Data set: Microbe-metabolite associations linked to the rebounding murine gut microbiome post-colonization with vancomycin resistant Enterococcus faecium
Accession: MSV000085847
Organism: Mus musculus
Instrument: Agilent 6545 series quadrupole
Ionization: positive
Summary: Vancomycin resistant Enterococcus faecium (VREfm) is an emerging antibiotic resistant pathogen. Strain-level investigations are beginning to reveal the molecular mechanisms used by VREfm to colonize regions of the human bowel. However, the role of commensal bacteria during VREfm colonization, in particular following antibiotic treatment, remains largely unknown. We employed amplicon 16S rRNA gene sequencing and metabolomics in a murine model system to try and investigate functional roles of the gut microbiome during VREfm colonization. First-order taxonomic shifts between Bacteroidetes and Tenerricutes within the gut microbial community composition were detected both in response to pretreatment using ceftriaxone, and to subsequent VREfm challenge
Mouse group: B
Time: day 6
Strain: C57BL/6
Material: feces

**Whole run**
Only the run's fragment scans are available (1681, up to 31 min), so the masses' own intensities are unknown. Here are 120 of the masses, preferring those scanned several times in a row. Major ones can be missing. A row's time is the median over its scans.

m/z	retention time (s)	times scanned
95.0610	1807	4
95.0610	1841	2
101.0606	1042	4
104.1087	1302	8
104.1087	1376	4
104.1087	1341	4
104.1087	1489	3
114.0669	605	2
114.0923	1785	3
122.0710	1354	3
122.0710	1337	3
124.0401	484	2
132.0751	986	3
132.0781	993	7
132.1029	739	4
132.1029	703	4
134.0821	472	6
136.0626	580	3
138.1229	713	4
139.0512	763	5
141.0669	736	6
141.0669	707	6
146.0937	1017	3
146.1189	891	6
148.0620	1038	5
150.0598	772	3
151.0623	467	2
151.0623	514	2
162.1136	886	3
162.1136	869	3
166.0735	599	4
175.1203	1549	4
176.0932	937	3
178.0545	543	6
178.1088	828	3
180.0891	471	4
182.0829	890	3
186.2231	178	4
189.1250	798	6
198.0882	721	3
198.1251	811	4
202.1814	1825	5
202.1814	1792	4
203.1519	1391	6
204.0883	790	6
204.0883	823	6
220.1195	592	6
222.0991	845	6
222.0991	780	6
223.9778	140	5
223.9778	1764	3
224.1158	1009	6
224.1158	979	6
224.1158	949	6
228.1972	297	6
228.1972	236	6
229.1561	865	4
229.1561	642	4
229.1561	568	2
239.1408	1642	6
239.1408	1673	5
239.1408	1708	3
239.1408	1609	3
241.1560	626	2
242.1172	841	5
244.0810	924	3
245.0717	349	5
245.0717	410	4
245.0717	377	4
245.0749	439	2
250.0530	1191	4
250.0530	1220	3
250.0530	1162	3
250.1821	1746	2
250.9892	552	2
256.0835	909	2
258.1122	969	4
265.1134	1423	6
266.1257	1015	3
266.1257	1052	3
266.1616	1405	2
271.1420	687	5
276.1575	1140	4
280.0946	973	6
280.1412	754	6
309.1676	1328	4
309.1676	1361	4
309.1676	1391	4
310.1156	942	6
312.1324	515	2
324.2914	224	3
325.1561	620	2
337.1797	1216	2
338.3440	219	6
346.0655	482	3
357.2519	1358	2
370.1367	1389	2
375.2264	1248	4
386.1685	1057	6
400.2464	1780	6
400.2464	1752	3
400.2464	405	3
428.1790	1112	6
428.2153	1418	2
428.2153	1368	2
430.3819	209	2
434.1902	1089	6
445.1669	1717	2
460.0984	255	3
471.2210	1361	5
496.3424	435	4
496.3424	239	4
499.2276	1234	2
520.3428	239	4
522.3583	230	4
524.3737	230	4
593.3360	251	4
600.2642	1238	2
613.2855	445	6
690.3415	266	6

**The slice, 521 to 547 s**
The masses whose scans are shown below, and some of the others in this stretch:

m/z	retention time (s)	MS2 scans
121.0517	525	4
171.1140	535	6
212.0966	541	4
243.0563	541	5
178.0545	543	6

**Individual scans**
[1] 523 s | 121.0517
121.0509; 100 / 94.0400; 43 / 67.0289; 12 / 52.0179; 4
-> Putatively Purine (C5H4N4, [M+H]+): n1c[nH]c2ncncc12. Compound class: Imidazopyrimidines.
Peaks:
  52.0179 C3H2N+ (C2H3N3 lost)
  67.0289 C3H3N2+ (C2H2N2 lost)
  94.0400 C4H4N3+ (HCN lost)
  121.0509 C5H5N4+ (precursor)

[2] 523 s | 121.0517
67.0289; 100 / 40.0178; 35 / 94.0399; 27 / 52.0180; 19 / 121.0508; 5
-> [M+H]+ of Purine (C5H4N4); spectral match. c1ncc2nc[nH]c2n1. Class: Imidazopyrimidines.
Peaks:
  40.0178 C2H2N+ (C3H3N3 lost)
  52.0180 C3H2N+ (C2H3N3 lost)
  67.0289 C3H3N2+ (C2H2N2 lost)
  94.0399 C4H4N3+ (HCN lost)
  121.0508 C5H5N4+ (precursor)

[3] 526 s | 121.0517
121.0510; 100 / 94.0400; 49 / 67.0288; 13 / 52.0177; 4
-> Neutral formula C5H4N4 ([M+H]+); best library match Purine, SMILES c1ncc2nc[nH]c2n1. (Imidazopyrimidines).
Peaks:
  52.0177 C3H2N+ (C2H3N3 lost)
  67.0288 C3H3N2+ (C2H2N2 lost)
  94.0400 C4H4N3+ (HCN lost)
  121.0510 C5H5N4+ (precursor)

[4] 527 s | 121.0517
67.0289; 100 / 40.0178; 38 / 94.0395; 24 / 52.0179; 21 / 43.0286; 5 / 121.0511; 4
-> Level 2: Purine | C5H4N4 | [M+H]+ | n1cnc2[nH]cnc2c1. Compound class: Imidazopyrimidines.
Peaks:
  40.0178 C2H2N+ (C3H3N3 lost)
  52.0179 C3H2N+ (C2H3N3 lost)
  67.0289 C3H3N2+ (C2H2N2 lost)
  94.0395 C4H4N3+ (HCN lost)
  121.0511 C5H5N4+ (precursor)

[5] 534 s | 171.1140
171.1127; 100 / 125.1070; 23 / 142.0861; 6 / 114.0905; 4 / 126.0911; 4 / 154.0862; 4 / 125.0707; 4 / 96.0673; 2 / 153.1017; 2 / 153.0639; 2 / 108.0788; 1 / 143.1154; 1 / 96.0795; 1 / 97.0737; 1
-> Ion formula C8H15N2O2+; adduct and structure open. Likely class: Carboxylic acids and derivatives.
Chance of each structure for C8H14N2O2 [M+H]+:
  O=C(O)C1CC2CCCNC2N1 8%
  O=C(O)C1CN2CCCC2CN1 3%
  other 89%
Peaks:
  114.0905 C6H12NO+ (C2H3NO lost)
  125.0707 C6H9N2O+ (C2H6O lost)
  125.1070 C7H13N2+ (CH2O2 lost)
  126.0911 C7H12NO+ (CH3NO lost)
  142.0861 C7H12NO2+ (CH3N lost)
  153.1017 C8H13N2O+ (H2O lost)
  154.0862 C8H12NO2+ (NH3 lost)
  171.1127 C8H15N2O2+ (precursor)

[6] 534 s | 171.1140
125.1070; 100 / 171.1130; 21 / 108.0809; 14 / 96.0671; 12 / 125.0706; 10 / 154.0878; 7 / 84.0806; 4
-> Ion C8H15N2O2+, likely [M+H]+ of C8H14N2O2; structure open. Likely class: Carboxylic acids and derivatives.
Peaks:
  84.0806 C5H10N+ (C3H5NO2 lost)
  108.0809 C7H10N+ (CH5NO2 lost)
  125.0706 C6H9N2O+ (C2H6O lost)
  125.1070 C7H13N2+ (CH2O2 lost)
  171.1130 C8H15N2O2+ (precursor)

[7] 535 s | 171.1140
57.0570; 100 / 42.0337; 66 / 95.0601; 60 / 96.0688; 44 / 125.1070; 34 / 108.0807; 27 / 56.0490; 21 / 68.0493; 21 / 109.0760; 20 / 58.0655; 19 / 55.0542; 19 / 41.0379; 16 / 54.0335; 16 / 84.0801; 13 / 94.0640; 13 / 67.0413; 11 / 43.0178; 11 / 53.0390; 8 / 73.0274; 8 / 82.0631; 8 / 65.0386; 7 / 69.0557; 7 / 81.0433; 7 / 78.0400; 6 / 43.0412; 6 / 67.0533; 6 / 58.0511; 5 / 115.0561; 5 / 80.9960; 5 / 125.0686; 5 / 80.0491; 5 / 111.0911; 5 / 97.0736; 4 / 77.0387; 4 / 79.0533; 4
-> Ion C8H15N2O2+, likely [M+H]+ of C8H14N2O2; structure open.
Peaks:
  41.0379 C3H5+
  42.0337 C2H4N+
  43.0178 C2H3O+
  53.0390 C4H5+
  54.0335 C3H4N+
  55.0542 C4H7+
  56.0490 C3H6N+
  58.0655 C3H8N+
  65.0386 C5H5+
  67.0533 C5H7+
  68.0493 C4H6N+
  73.0274 C3H5O2+ (C5H10N2 lost)
  77.0387 C6H5+
  79.0533 C6H7+ (C2H8N2O2 lost)
  80.0491 C5H6N+ (C3H9NO2 lost)
  84.0801 C5H10N+ (C3H5NO2 lost)
  94.0640 C6H8N+ (C2H7NO2 lost)
  95.0601 C5H7N2+ (C3H8O2 lost)
  108.0807 C7H10N+ (CH5NO2 lost)
  109.0760 C6H9N2+ (C2H6O2 lost)
  111.0911 C6H11N2+ (C2H4O2 lost)
  125.1070 C7H13N2+ (CH2O2 lost)

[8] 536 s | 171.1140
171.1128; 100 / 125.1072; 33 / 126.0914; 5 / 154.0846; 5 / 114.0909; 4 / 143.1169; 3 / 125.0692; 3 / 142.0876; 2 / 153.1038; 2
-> Ion formula C8H15N2O2+; adduct and structure open. Likely class: Carboxylic acids and derivatives.
Chance of each structure for C8H14N2O2 [M+H]+:
  O=C(O)C1CC2CCCNC2N1 8%
  O=C(O)C1CN2CCCC2CN1 3%
  other 89%
Peaks:
  114.0909 C6H12NO+ (C2H3NO lost)
  125.1072 C7H13N2+ (CH2O2 lost)
  126.0914 C7H12NO+ (CH3NO lost)
  143.1169 C7H15N2O+ (CO lost)
  171.1128 C8H15N2O2+ (precursor)

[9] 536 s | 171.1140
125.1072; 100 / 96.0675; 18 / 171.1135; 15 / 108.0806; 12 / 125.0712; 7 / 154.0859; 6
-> Ion C8H15N2O2+, likely [M+H]+ of C8H14N2O2; structure open. Likely class: Carboxylic acids and derivatives.
Peaks:
  108.0806 C7H10N+ (CH5NO2 lost)
  125.0712 C6H9N2O+ (C2H6O lost)
  125.1072 C7H13N2+ (CH2O2 lost)
  154.0859 C8H12NO2+ (NH3 lost)
  171.1135 C8H15N2O2+ (precursor)

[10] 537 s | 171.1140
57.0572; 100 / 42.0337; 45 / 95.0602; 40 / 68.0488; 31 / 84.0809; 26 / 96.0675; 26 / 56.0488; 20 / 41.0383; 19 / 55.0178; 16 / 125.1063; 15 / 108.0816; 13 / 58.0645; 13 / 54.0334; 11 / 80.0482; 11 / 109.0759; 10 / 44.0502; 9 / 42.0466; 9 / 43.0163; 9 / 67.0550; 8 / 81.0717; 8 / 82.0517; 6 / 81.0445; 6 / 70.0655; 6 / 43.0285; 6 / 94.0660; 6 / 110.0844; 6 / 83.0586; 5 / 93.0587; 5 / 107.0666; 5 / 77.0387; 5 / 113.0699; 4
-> Ion formula C8H15N2O2+; adduct and structure open.
Peaks:
  41.0383 C3H5+
  42.0337 C2H4N+
  44.0502 C2H6N+
  54.0334 C3H4N+
  55.0178 C3H3O+
  56.0488 C3H6N+
  58.0645 C3H8N+
  67.0550 C5H7+
  68.0488 C4H6N+
  70.0655 C4H8N+
  77.0387 C6H5+
  81.0445 C4H5N2+ (C4H10O2 lost)
  84.0809 C5H10N+ (C3H5NO2 lost)
  95.0602 C5H7N2+ (C3H8O2 lost)
  108.0816 C7H10N+ (CH5NO2 lost)
  109.0759 C6H9N2+ (C2H6O2 lost)
  113.0699 C5H9N2O+ (C3H6O lost)
  125.1063 C7H13N2+ (CH2O2 lost)

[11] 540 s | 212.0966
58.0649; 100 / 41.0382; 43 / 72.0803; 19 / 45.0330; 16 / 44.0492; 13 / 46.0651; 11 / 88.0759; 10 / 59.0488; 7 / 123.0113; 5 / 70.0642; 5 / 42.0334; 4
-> [M]+ of C7H18NO4S, probably C[N+](C)(CCO)CCCS(=O)(=O)[O-]. Likely class: Organic sulfonic acids and derivatives.
Chance of each structure for C7H17NO4S [M]+:
  C[N+](C)(CCO)CCCS(=O)(=O)[O-] 81%
  other 19%
Peaks:
  41.0382 C3H5+
  42.0334 C2H4N+
  44.0492 C2H6N+
  45.0330 C2H5O+
  46.0651 C2H8N+
  58.0649 C3H8N+ dimethyliminium
  59.0488 C3H7O+
  70.0642 C4H8N+
  72.0803 C4H10N+
  88.0759 C4H10NO+
  123.0113 C3H7O3S+ (C4H11NO lost)

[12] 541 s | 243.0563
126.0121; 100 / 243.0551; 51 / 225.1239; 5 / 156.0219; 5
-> [M+H]+ of C8H10N4O3S, probably CON=C(C(=O)NCC=O)c1csc(N)n1. Likely class: Azoles.
Chance of each structure for C8H10N4O3S [M+H]+:
  CON=C(C(=O)NCC=O)c1csc(N)n1 71%
  other 29%
Peaks:
  126.0121 C4H4N3S+
  156.0219 C5H6N3OS+ (piece *C(=NOC)c1csc(N)n1)
  243.0551 C8H11N4O3S+ (precursor)

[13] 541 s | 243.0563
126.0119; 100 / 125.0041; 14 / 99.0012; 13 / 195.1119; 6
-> [M+H]+ of C8H10N4O3S, probably CON=C(C(=O)NCC=O)c1csc(N)n1. Likely class: Azoles.
Chance of each structure for C8H10N4O3S [M+H]+:
  CON=C(C(=O)NCC=O)c1csc(N)n1 72%
  other 28%
Peaks:
  99.0012 C3H3N2S+
  125.0041 C4H3N3S+•
  126.0119 C4H4N3S+

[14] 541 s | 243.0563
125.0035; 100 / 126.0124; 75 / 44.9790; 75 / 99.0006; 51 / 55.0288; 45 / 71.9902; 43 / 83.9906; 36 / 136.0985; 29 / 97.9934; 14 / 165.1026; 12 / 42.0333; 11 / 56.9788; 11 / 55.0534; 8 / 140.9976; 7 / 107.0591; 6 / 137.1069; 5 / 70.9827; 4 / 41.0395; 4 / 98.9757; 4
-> Tentatively CON=C(C(=O)NCC=O)c1csc(N)n1 (C8H10N4O3S, [M+H]+). Likely class: Azoles.
Chance of each structure for C8H10N4O3S [M+H]+:
  CON=C(C(=O)NCC=O)c1csc(N)n1 66%
  other 34%
Peaks:
  41.0395 C3H5+
  42.0333 C2H4N+
  44.9790 CHS+
  55.0288 C2H3N2+
  55.0534 C4H7+
  56.9788 C2HS+
  71.9902 C2H2NS+
  83.9906 C3H2NS+
  97.9934 C3H2N2S+•
  99.0006 C3H3N2S+
  125.0035 C4H3N3S+•
  126.0124 C4H4N3S+

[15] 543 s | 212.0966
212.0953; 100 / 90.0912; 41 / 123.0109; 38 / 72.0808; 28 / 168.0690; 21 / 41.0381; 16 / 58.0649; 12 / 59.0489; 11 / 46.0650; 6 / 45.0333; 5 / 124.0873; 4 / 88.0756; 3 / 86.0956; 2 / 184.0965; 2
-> Ion formula C7H18NO4S+; adduct and structure open. Likely class: Organic sulfonic acids and derivatives.
Peaks:
  41.0381 C3H5+
  45.0333 C2H5O+
  46.0650 C2H8N+
  58.0649 C3H8N+
  59.0489 C3H7O+
  72.0808 C4H10N+
  86.0956 C5H12N+
  88.0756 C4H10NO+
  90.0912 C4H12NO+
  123.0109 C3H7O3S+ (C4H11NO lost)
  168.0690 C5H14NO3S+ (C2H4O lost)
  212.0953 C7H18NO4S+ (precursor)

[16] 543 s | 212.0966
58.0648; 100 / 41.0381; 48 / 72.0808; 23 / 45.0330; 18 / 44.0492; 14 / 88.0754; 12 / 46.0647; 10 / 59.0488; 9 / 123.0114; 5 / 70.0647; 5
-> [M]+ of C7H18NO4S, probably C[N+](C)(CCO)CCCS(=O)(=O)[O-]. Likely class: Organic sulfonic acids and derivatives.
Chance of each structure for C7H17NO4S [M]+:
  C[N+](C)(CCO)CCCS(=O)(=O)[O-] 81%
  other 19%
Peaks:
  41.0381 C3H5+
  44.0492 C2H6N+
  45.0330 C2H5O+
  46.0647 C2H8N+
  58.0648 C3H8N+ dimethyliminium
  59.0488 C3H7O+
  70.0647 C4H8N+
  72.0808 C4H10N+
  88.0754 C4H10NO+
  123.0114 C3H7O3S+ (C4H11NO lost)

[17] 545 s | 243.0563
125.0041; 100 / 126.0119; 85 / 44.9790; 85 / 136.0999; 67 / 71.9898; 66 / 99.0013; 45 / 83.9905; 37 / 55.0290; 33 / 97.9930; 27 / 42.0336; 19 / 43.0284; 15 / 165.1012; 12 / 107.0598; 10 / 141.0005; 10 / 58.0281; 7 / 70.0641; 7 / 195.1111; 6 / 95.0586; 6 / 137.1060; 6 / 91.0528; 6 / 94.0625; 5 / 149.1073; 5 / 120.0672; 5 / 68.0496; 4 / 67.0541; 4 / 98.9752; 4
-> Tentatively CON=C(C(=O)NCC=O)c1csc(N)n1 (C8H10N4O3S, [M+H]+). Likely class: Azoles.
Chance of each structure for C8H10N4O3S [M+H]+:
  CON=C(C(=O)NCC=O)c1csc(N)n1 65%
  other 35%
Peaks:
  42.0336 C2H4N+
  44.9790 CHS+
  55.0290 C2H3N2+
  58.0281 C2H4NO+
  67.0541 C5H7+
  68.0496 C4H6N+
  70.0641 C4H8N+
  71.9898 C2H2NS+
  83.9905 C3H2NS+
  97.9930 C3H2N2S+•
  99.0013 C3H3N2S+
  107.0598 C6H7N2+
  125.0041 C4H3N3S+•
  126.0119 C4H4N3S+
  141.0005 C6H5O2S+

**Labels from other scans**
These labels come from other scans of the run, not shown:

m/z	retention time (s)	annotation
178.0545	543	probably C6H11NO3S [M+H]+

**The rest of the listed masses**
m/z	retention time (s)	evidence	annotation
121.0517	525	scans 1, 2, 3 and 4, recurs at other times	putatively Purine, C5H4N4 [M+H]+ (perhaps background, or a peak's tail)
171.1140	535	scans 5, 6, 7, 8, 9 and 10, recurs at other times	probably C8H14N2O2 [M+H]+ (perhaps background, or a peak's tail)
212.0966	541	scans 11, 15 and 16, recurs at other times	likely C[N+](C)(CCO)CCCS(=O)(=O)[O-], C7H18NO4S [M]+, usually a lab contaminant (perhaps background, or a peak's tail)
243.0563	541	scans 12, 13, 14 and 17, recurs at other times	likely CON=C(C(=O)NCC=O)c1csc(N)n1, C8H10N4O3S [M+H]+ (perhaps background, or a peak's tail)